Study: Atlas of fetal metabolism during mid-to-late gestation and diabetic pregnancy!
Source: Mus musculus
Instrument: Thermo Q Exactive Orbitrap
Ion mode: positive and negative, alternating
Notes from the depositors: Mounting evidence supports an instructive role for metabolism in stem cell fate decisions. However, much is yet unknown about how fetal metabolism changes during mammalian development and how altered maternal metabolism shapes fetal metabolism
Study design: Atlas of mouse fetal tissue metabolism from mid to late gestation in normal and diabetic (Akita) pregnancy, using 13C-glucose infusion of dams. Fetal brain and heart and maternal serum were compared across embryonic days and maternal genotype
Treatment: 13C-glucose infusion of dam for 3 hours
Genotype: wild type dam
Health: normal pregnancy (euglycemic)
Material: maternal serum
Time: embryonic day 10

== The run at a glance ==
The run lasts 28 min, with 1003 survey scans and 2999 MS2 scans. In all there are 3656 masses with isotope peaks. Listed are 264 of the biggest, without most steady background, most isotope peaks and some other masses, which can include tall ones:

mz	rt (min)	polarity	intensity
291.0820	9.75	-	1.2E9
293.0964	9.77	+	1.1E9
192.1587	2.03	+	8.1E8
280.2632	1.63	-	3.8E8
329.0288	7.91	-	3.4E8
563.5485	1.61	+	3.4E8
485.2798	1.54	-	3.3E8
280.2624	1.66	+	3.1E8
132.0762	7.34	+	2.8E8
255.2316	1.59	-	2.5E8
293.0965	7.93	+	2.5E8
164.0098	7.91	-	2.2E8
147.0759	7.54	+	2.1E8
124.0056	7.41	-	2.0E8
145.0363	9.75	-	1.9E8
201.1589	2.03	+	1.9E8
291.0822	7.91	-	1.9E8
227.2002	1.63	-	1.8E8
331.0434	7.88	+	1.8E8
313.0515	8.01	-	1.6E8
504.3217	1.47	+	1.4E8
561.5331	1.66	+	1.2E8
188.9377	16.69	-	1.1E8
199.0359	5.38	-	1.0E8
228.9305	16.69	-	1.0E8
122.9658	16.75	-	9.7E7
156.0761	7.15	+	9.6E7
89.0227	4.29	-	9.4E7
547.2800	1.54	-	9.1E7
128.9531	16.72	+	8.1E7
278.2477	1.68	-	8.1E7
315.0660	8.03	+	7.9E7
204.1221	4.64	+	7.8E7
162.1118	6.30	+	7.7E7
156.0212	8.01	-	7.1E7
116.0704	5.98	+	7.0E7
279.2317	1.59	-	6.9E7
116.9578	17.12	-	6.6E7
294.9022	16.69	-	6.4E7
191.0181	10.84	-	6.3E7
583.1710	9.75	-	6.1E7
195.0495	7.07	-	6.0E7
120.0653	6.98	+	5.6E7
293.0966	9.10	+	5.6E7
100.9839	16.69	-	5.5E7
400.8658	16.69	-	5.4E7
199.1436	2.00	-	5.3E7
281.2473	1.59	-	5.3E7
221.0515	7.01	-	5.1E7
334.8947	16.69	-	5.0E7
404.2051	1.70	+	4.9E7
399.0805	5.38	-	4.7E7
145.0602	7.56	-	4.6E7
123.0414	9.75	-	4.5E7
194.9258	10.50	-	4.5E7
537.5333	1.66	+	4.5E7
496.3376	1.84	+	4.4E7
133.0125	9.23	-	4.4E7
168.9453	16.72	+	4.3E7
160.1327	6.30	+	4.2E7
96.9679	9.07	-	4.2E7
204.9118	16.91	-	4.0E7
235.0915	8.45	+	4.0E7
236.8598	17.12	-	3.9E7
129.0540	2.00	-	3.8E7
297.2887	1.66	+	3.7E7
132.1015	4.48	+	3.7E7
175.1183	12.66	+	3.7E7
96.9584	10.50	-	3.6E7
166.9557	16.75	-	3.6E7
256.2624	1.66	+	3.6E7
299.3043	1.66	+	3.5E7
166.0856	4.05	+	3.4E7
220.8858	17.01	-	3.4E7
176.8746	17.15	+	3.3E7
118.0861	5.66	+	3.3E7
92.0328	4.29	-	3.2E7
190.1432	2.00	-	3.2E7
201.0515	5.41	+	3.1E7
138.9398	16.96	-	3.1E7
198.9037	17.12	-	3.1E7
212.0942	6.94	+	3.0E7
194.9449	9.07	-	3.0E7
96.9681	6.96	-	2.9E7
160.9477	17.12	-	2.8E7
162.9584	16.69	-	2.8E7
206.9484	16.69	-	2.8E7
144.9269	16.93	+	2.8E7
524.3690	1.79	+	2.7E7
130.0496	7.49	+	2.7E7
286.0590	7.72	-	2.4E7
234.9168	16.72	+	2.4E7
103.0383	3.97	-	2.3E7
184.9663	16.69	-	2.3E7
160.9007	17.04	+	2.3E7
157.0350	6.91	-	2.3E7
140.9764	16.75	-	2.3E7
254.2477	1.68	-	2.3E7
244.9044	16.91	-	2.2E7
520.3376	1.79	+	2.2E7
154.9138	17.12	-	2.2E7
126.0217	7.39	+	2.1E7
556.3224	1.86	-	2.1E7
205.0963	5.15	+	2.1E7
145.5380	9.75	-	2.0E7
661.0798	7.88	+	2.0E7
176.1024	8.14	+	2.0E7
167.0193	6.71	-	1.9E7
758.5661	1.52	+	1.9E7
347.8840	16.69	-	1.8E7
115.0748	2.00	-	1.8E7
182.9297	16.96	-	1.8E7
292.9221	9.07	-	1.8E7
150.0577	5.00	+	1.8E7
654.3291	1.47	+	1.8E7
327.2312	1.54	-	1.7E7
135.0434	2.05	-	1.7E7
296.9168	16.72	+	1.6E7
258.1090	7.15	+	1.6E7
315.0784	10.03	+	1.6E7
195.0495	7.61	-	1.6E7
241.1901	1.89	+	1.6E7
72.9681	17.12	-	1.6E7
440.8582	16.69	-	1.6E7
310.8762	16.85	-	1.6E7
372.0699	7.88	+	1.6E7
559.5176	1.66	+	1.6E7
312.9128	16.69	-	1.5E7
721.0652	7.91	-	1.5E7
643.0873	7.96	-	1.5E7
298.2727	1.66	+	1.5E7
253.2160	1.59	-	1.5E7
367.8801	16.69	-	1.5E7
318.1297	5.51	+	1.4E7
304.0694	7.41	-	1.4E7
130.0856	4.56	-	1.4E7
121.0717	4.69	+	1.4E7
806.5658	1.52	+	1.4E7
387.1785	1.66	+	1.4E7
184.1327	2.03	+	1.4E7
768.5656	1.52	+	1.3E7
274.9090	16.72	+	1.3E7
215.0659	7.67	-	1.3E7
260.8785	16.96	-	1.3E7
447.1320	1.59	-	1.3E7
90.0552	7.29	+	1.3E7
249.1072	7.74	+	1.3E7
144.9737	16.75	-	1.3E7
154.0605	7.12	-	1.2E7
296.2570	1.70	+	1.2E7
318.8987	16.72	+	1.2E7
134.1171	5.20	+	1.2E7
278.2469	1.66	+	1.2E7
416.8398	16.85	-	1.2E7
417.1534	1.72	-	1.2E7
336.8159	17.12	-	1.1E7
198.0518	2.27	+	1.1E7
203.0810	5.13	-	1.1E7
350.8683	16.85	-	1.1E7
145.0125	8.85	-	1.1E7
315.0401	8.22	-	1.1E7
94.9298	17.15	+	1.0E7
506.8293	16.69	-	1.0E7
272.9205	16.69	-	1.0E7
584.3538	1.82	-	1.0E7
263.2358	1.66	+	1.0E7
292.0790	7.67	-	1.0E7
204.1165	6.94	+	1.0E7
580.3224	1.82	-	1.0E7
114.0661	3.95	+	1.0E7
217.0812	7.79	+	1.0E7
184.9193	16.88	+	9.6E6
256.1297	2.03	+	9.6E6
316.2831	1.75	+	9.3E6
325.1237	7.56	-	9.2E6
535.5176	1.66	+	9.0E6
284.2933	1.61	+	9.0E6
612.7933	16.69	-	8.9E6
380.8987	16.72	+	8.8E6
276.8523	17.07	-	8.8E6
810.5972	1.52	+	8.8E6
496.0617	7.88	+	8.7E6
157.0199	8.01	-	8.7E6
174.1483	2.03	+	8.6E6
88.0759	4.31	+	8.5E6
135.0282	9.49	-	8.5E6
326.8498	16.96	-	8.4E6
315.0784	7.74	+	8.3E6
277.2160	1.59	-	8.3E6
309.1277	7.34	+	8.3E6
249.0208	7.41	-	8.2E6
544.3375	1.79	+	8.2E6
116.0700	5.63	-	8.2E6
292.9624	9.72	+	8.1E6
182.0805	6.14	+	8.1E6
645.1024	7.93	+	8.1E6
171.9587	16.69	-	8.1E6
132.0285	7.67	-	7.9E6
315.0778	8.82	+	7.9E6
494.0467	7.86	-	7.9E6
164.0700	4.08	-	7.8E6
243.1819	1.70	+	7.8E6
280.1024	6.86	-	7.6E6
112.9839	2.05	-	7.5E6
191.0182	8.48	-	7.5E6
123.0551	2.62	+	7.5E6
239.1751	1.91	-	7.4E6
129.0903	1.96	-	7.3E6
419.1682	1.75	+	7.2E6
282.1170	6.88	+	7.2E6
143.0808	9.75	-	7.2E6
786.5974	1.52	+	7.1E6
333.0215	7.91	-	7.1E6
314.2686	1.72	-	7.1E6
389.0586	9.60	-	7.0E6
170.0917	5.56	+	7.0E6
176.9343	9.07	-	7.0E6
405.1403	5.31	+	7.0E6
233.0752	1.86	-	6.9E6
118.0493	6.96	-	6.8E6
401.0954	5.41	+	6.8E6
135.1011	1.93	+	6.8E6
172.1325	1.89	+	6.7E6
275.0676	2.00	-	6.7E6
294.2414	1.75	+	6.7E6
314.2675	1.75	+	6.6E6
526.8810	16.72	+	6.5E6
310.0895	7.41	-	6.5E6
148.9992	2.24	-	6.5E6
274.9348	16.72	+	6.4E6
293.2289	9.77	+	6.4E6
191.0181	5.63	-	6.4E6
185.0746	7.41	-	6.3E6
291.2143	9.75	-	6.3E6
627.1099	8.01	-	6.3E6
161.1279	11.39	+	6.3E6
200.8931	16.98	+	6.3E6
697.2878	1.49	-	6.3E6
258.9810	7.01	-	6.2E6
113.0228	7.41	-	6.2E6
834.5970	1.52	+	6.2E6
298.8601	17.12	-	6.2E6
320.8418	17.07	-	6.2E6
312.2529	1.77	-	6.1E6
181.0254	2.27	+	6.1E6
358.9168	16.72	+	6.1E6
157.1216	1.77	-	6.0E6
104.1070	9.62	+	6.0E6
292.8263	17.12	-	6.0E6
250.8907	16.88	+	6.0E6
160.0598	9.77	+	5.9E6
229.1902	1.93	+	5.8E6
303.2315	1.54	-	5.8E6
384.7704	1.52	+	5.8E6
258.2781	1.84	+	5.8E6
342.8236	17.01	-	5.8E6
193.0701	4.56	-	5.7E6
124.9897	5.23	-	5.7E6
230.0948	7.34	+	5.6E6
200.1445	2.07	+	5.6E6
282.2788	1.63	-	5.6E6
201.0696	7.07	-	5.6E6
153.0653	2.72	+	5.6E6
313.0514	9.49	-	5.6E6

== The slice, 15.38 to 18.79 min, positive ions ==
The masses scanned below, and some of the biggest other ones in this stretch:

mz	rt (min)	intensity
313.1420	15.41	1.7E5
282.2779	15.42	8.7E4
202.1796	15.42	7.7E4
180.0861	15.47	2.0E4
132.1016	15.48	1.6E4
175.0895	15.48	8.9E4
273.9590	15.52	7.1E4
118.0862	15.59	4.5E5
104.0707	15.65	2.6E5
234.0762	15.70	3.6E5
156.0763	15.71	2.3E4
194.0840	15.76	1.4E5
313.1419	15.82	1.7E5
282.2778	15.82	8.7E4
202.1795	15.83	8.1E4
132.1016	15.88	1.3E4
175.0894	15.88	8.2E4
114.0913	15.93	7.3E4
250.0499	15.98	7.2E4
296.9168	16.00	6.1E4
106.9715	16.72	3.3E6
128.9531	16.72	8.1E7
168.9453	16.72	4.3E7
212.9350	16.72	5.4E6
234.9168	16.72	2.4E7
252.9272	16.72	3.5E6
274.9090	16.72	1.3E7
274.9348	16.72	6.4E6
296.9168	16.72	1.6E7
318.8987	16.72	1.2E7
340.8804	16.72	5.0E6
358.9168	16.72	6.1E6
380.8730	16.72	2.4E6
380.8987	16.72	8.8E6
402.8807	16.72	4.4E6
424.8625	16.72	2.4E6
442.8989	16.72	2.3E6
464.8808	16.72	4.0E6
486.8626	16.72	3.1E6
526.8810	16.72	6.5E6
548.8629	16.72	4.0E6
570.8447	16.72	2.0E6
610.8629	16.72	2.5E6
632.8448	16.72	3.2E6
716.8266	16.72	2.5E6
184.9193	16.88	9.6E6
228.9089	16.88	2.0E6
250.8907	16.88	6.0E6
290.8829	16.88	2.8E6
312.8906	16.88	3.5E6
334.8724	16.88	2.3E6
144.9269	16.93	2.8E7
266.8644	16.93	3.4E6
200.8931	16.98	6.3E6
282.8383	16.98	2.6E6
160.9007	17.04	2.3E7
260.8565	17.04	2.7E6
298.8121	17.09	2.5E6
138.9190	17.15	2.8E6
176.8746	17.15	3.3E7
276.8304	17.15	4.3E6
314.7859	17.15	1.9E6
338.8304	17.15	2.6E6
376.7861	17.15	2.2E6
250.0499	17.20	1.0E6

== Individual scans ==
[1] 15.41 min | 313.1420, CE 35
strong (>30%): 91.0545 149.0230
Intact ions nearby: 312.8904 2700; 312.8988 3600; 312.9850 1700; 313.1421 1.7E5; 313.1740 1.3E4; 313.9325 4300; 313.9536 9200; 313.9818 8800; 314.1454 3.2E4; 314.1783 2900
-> Likely Benzyl butyl phthalate, CCCCOC(=O)c1ccccc1C(=O)OCc1ccccc1 or a close isomer (C19H20O4, [M+H]+). (p = 0.86). Class: Benzene and substituted derivatives.
Peak assignments: 149.0230 = C8H5O3+; 91.0545 = C7H7+

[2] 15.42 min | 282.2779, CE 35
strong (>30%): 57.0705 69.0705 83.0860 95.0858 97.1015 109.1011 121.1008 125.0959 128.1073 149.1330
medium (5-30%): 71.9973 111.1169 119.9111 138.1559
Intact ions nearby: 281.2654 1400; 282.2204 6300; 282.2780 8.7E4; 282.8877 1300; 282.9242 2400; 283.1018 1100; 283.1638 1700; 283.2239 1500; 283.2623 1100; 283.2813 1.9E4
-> Ion formula C18H36NO+; adduct and structure open. (p = 1.00).
Peak assignments: 149.1330 = C11H17+; 128.1073 = C7H14NO+; 125.0959 = C8H13O+; 121.1008 = C9H13+; 111.1169 = C8H15+; 109.1011 = C8H13+; 97.1015 = C7H13+; 95.0858 = C7H11+; 83.0860 = C6H11+; 69.0705 = C5H9+; 57.0705 = C4H9+

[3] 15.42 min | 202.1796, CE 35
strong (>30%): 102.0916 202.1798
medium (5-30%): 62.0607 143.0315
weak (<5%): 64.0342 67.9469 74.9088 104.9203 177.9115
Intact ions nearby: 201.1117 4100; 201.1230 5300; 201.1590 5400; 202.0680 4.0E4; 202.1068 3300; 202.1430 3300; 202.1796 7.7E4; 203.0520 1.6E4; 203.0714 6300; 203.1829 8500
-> Likely 4-Hydroxy-1-(2-hydroxyethyl)-2,2,6,6-tetramethylpiperidine, CC1(C)CC(O)CC(C)(C)N1CCO (C11H23NO2, [M+H]+). (p = 0.73).
Chance of each structure for C11H23NO2 [M+H]+: 4-Hydroxy-1-(2-hydroxyethyl)-2,2,6,6-tetramethylpiperidine, CC1(C)CC(O)CC(C)(C)N1CCO: 0.73; none of these: 0.27
Peak assignments: 202.1798 = C11H24NO2+ precursor; 102.0916 = C5H12NO+; 62.0607 = C2H8NO+

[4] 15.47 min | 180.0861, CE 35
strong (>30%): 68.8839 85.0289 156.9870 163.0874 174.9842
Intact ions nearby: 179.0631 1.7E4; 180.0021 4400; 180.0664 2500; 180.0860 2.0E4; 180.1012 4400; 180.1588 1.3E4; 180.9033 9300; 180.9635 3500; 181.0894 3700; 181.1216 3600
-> Best ion formula, uncertain: C6H14NO5+. A better scan would help confirm this. Much of the strong signal is not assigned to this ion. The spectrum may be mixed.

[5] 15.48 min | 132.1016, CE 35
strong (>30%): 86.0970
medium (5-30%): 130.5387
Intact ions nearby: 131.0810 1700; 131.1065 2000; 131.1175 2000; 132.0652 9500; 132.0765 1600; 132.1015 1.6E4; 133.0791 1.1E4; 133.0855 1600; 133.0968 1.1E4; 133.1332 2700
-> C6H14NO2+; most likely C6H13NO2 as [M+H]+. No structure assigned. A better scan would help confirm this. (p = 0.91).
Chance of each structure for C6H13NO2 [M+H]+: Isoleucine, CCC(C)C(N)C(=O)O: 0.40; Leucine, CC(C)CC(N)C(=O)O: 0.11; Norleucine, CCCCC(N)C(=O)O: 0.04; none of these: 0.45
Peak assignments: 86.0970 = C5H12N+

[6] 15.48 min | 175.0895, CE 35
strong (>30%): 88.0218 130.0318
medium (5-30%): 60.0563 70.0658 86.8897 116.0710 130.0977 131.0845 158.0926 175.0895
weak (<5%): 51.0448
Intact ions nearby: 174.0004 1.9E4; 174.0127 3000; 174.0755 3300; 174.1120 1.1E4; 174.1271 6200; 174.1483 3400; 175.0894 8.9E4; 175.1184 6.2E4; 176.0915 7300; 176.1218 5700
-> [M+H]+ of C7H14N2OS; best candidate, uncertain: N,N-dimethylmorpholine-4-carbothioamide, CN(C)C(=S)N1CCOCC1. (p = 0.56).
Chance of each structure for C7H14N2OS [M+H]+: N,N-dimethylmorpholine-4-carbothioamide, CN(C)C(=S)N1CCOCC1: 0.56; none of these: 0.44
Peak assignments: 175.0895 = C7H15N2OS+ precursor; 130.0318 = C5H8NOS+; 88.0218 = C3H6NS+; 70.0658 = C4H8N+

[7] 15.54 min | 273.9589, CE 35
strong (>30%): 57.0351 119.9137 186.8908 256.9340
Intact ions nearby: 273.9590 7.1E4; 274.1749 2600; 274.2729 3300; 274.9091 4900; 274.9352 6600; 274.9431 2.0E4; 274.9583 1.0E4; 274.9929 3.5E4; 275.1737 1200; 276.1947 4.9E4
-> Best ion formula, uncertain: C6H5KNO9+. A better scan would help confirm this. Much of the strong signal is not assigned to this ion.

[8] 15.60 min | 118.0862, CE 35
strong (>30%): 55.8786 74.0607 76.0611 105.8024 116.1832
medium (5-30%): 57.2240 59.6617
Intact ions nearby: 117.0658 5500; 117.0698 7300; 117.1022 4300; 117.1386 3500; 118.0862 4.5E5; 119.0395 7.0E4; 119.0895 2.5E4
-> Ion formula C5H12NO2+; adduct and structure open. A better scan would help confirm this. Much of the strong signal is not assigned to this ion.

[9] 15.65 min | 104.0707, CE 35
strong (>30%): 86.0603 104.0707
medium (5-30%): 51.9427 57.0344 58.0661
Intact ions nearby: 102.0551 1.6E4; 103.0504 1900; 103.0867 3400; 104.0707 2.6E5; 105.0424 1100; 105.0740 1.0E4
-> [M+H]+ of C4H9NO2; best candidate, uncertain: 3-aminoisobutanoic acid, CC(CN)C(=O)O. (p = 0.62).
Chance of each structure for C4H9NO2 [M+H]+: 3-aminoisobutanoic acid, CC(CN)C(=O)O: 0.62; none of these: 0.38
Peak assignments: 104.0707 = C4H10NO2+ precursor; 86.0603 = C4H8NO+; 58.0661 = C3H8N+; 57.0344 = C3H5O+

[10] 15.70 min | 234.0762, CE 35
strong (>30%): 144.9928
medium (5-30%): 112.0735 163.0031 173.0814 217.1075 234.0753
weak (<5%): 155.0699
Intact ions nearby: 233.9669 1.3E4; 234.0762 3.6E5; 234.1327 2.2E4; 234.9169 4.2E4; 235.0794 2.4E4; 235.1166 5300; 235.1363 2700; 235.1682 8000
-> [M+Na]+ of C7H17NO4S; best candidate, uncertain: C[N+](C)(CCO)CCCS(=O)(=O)[O-]. (p = 0.59).
Chance of each structure for C7H17NO4S [M+Na]+: C[N+](C)(CCO)CCCS(=O)(=O)[O-]: 0.59; none of these: 0.41
Peak assignments: 234.0753 = C7H17NNaO4S+ precursor; 163.0031 = C3H8NaO4S+; 144.9928 = C3H6NaO3S+; 112.0735 = C4H11NNaO+

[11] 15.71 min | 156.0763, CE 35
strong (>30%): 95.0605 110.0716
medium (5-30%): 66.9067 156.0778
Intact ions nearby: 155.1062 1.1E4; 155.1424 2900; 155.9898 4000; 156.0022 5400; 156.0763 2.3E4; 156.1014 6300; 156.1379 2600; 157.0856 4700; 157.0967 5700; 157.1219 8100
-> C6H10N3O2+; most likely C6H9N3O2 as [M+H]+. No structure assigned. (p = 0.77).
Chance of each structure for C6H9N3O2 [M+H]+: histidine, NC(Cc1c[nH]cn1)C(=O)O: 0.38; 3-Imidazolyl-alanine, NC(Cc1ncc[nH]1)C(=O)O: 0.07; Cc1ncc(N)n1CC(=O)O (in silico): 0.05; none of these: 0.50
Peak assignments: 156.0778 = C6H10N3O2+ precursor; 110.0716 = C5H8N3+; 95.0605 = C5H7N2+

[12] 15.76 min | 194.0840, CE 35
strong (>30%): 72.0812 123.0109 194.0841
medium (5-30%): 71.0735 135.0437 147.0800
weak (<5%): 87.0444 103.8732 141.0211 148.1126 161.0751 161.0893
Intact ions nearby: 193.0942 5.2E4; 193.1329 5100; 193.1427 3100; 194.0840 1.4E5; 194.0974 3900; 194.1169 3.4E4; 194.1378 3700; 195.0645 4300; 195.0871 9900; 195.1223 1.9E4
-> Best ion formula, uncertain: C7H16NO3S+. (p = 0.77).
Peak assignments: 194.0841 = C7H16NO3S+ precursor; 123.0109 = C3H7O3S+; 87.0444 = C4H7O2+; 72.0812 = C4H10N+

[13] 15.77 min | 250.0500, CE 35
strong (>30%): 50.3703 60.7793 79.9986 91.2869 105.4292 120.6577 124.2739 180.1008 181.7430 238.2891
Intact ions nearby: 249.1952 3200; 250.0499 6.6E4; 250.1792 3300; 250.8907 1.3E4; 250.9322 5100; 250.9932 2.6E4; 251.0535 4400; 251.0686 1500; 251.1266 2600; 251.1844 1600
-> Ion formula C7H17KNO4S+; adduct and structure open. This ion alone may not settle the call. Much of the strong signal is not assigned to this ion.

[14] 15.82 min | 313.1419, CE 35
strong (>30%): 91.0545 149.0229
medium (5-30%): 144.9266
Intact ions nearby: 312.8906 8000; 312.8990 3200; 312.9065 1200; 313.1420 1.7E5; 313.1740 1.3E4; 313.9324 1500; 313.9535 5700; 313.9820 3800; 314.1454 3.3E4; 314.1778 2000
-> Likely Benzyl butyl phthalate, CCCCOC(=O)c1ccccc1C(=O)OCc1ccccc1 or a close isomer (C19H20O4, [M+H]+). (p = 0.86). Class: Benzene and substituted derivatives.
Peak assignments: 149.0229 = C8H5O3+; 91.0545 = C7H7+

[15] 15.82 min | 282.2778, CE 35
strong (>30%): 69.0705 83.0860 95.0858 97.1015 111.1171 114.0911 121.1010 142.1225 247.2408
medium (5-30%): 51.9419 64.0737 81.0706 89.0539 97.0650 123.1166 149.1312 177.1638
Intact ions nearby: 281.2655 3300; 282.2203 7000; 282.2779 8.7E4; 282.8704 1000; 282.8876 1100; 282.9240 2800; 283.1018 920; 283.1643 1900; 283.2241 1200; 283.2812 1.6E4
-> C18H36NO+; most likely C18H35NO as [M+H]+. No structure assigned. (p = 0.71).
Peak assignments: 247.2408 = C18H31+; 142.1225 = C8H16NO+; 123.1166 = C9H15+; 121.1010 = C9H13+; 114.0911 = C6H12NO+; 111.1171 = C8H15+; 97.1015 = C7H13+; 97.0650 = C6H9O+; 95.0858 = C7H11+; 83.0860 = C6H11+; 81.0706 = C6H9+; 69.0705 = C5H9+

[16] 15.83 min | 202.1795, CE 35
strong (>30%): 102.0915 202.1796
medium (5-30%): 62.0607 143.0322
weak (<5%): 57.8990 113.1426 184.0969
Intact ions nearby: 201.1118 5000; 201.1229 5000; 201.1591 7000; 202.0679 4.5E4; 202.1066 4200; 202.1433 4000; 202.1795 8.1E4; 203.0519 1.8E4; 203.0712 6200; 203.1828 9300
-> Likely 4-Hydroxy-1-(2-hydroxyethyl)-2,2,6,6-tetramethylpiperidine, CC1(C)CC(O)CC(C)(C)N1CCO (C11H23NO2, [M+H]+). (p = 0.75).
Chance of each structure for C11H23NO2 [M+H]+: 4-Hydroxy-1-(2-hydroxyethyl)-2,2,6,6-tetramethylpiperidine, CC1(C)CC(O)CC(C)(C)N1CCO: 0.75; none of these: 0.25
Peak assignments: 202.1796 = C11H24NO2+ precursor; 102.0915 = C5H12NO+; 62.0607 = C2H8NO+

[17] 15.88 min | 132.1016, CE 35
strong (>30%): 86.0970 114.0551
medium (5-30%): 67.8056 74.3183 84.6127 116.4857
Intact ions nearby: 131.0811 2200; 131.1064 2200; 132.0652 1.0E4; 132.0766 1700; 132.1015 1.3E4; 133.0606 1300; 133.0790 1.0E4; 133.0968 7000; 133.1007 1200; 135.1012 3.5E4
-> Ion formula C6H14NO2+; adduct and structure open. A better scan would help confirm this.

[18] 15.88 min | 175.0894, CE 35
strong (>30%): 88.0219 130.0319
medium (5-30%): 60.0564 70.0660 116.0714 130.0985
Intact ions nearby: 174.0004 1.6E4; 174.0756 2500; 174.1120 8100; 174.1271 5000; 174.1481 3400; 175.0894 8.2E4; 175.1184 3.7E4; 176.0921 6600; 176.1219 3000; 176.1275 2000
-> [M+H]+ of C7H14N2OS; best candidate, uncertain: N,N-dimethylmorpholine-4-carbothioamide, CN(C)C(=S)N1CCOCC1. (p = 0.57).
Chance of each structure for C7H14N2OS [M+H]+: N,N-dimethylmorpholine-4-carbothioamide, CN(C)C(=S)N1CCOCC1: 0.57; none of these: 0.43
Peak assignments: 130.0319 = C5H8NOS+; 88.0219 = C3H6NS+; 70.0660 = C4H8N+

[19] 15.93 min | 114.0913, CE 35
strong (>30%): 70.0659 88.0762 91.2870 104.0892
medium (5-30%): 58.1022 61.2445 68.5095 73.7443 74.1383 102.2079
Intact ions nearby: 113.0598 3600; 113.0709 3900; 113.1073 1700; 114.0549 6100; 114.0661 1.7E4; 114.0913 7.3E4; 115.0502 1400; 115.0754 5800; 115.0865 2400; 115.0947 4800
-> Best ion formula, uncertain: C6H12NO+. Much of the strong signal is not assigned to this ion.

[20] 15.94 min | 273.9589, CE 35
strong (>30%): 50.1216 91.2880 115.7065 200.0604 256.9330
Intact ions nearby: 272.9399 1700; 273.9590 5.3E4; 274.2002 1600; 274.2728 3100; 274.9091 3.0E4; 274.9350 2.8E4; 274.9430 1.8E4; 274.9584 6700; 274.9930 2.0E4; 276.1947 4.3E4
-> Best ion formula, uncertain: C12H4Cl2FNNa+. A better scan would help confirm this. Much of the strong signal is not assigned to this ion.

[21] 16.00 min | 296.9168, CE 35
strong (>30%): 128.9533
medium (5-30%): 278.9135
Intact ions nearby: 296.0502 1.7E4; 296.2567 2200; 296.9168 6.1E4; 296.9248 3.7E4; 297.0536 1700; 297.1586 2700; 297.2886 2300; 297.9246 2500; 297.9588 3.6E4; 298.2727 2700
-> Reads as inorganic or metal-containing ion. A better scan would help confirm this. (p = 0.78)

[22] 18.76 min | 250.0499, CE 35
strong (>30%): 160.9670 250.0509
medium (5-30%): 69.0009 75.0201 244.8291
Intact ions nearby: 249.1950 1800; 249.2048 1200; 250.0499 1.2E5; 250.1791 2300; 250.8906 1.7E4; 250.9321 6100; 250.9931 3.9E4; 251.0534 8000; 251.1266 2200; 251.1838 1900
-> Reads as inorganic or metal-containing ion. (p = 0.65)

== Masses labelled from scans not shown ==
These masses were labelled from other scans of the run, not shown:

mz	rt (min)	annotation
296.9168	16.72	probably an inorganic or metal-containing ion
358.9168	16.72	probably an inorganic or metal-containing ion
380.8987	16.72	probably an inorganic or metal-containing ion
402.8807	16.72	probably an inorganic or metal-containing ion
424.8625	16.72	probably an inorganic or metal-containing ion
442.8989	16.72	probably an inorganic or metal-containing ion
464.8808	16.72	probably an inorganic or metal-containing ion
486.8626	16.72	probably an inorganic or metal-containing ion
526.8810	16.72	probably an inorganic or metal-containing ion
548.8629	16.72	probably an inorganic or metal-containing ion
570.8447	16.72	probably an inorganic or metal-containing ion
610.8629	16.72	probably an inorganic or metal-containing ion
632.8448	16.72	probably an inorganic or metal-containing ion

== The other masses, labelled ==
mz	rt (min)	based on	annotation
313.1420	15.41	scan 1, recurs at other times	likely Benzyl butyl phthalate or an isomer, C19H20O4 [M+H]+, usually a lab contaminant (perhaps background, or a peak's tail)
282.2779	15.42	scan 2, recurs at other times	C18H36NO+ (perhaps background, or a peak's tail)
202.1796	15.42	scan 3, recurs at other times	likely 4-Hydroxy-1-(2-hydroxyethyl)-2,2,6,6-tetramethylpiperidine, C11H23NO2 [M+H]+, usually a lab contaminant (perhaps background, or a peak's tail)
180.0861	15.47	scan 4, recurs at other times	tentatively C6H14NO5+ (the spectrum may be mixed) (perhaps background, or a peak's tail)
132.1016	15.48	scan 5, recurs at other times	probably C6H13NO2 [M+H]+ (perhaps background, or a peak's tail)
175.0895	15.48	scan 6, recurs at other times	tentatively N,N-dimethylmorpholine-4-carbothioamide, C7H14N2OS [M+H]+ (perhaps background, or a peak's tail)
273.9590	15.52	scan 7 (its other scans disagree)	tentatively C6H5KNO9+ (the spectrum may be mixed)
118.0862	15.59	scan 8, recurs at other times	probably C5H12NO2+ (the spectrum may be mixed) (perhaps background, or a peak's tail)
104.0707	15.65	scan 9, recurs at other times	tentatively 3-aminoisobutanoic acid, C4H9NO2 [M+H]+ (perhaps background, or a peak's tail)
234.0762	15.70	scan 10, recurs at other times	tentatively C[N+](C)(CCO)CCCS(=O)(=O)[O-], C7H17NO4S [M+Na]+, usually a lab contaminant (perhaps background, or a peak's tail)
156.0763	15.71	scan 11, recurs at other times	probably C6H9N3O2 [M+H]+ (perhaps background, or a peak's tail)
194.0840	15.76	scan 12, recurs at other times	tentatively C7H16NO3S+ (perhaps background, or a peak's tail)
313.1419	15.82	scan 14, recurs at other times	likely Benzyl butyl phthalate or an isomer, C19H20O4 [M+H]+, usually a lab contaminant (perhaps background, or a peak's tail)
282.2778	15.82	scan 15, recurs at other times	probably C18H35NO [M+H]+ (perhaps background, or a peak's tail)
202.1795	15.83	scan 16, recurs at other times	likely 4-Hydroxy-1-(2-hydroxyethyl)-2,2,6,6-tetramethylpiperidine, C11H23NO2 [M+H]+, usually a lab contaminant (perhaps background, or a peak's tail)
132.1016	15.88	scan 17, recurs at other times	probably C6H14NO2+ (perhaps background, or a peak's tail)
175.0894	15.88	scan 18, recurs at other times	tentatively N,N-dimethylmorpholine-4-carbothioamide, C7H14N2OS [M+H]+ (perhaps background, or a peak's tail)
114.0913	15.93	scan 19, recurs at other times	tentatively C6H12NO+ (the spectrum may be mixed) (perhaps background, or a peak's tail)
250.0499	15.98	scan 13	probably C7H17KNO4S+ (the spectrum may be mixed)
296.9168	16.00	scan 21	probably an inorganic or metal-containing ion
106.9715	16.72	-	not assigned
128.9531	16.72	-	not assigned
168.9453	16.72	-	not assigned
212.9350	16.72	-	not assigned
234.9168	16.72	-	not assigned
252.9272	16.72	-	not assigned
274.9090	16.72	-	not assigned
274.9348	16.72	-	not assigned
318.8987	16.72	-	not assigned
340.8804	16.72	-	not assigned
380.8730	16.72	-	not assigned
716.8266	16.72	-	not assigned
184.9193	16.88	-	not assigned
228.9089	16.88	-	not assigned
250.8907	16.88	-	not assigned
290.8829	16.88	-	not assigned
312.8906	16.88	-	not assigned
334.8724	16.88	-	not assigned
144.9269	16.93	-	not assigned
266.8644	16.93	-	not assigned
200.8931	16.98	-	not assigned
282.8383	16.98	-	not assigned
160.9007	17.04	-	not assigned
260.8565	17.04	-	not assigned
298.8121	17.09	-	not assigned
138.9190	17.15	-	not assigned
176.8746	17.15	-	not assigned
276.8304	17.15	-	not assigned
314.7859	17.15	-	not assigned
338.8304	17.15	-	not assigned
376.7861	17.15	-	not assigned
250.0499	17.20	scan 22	probably an inorganic or metal-containing ion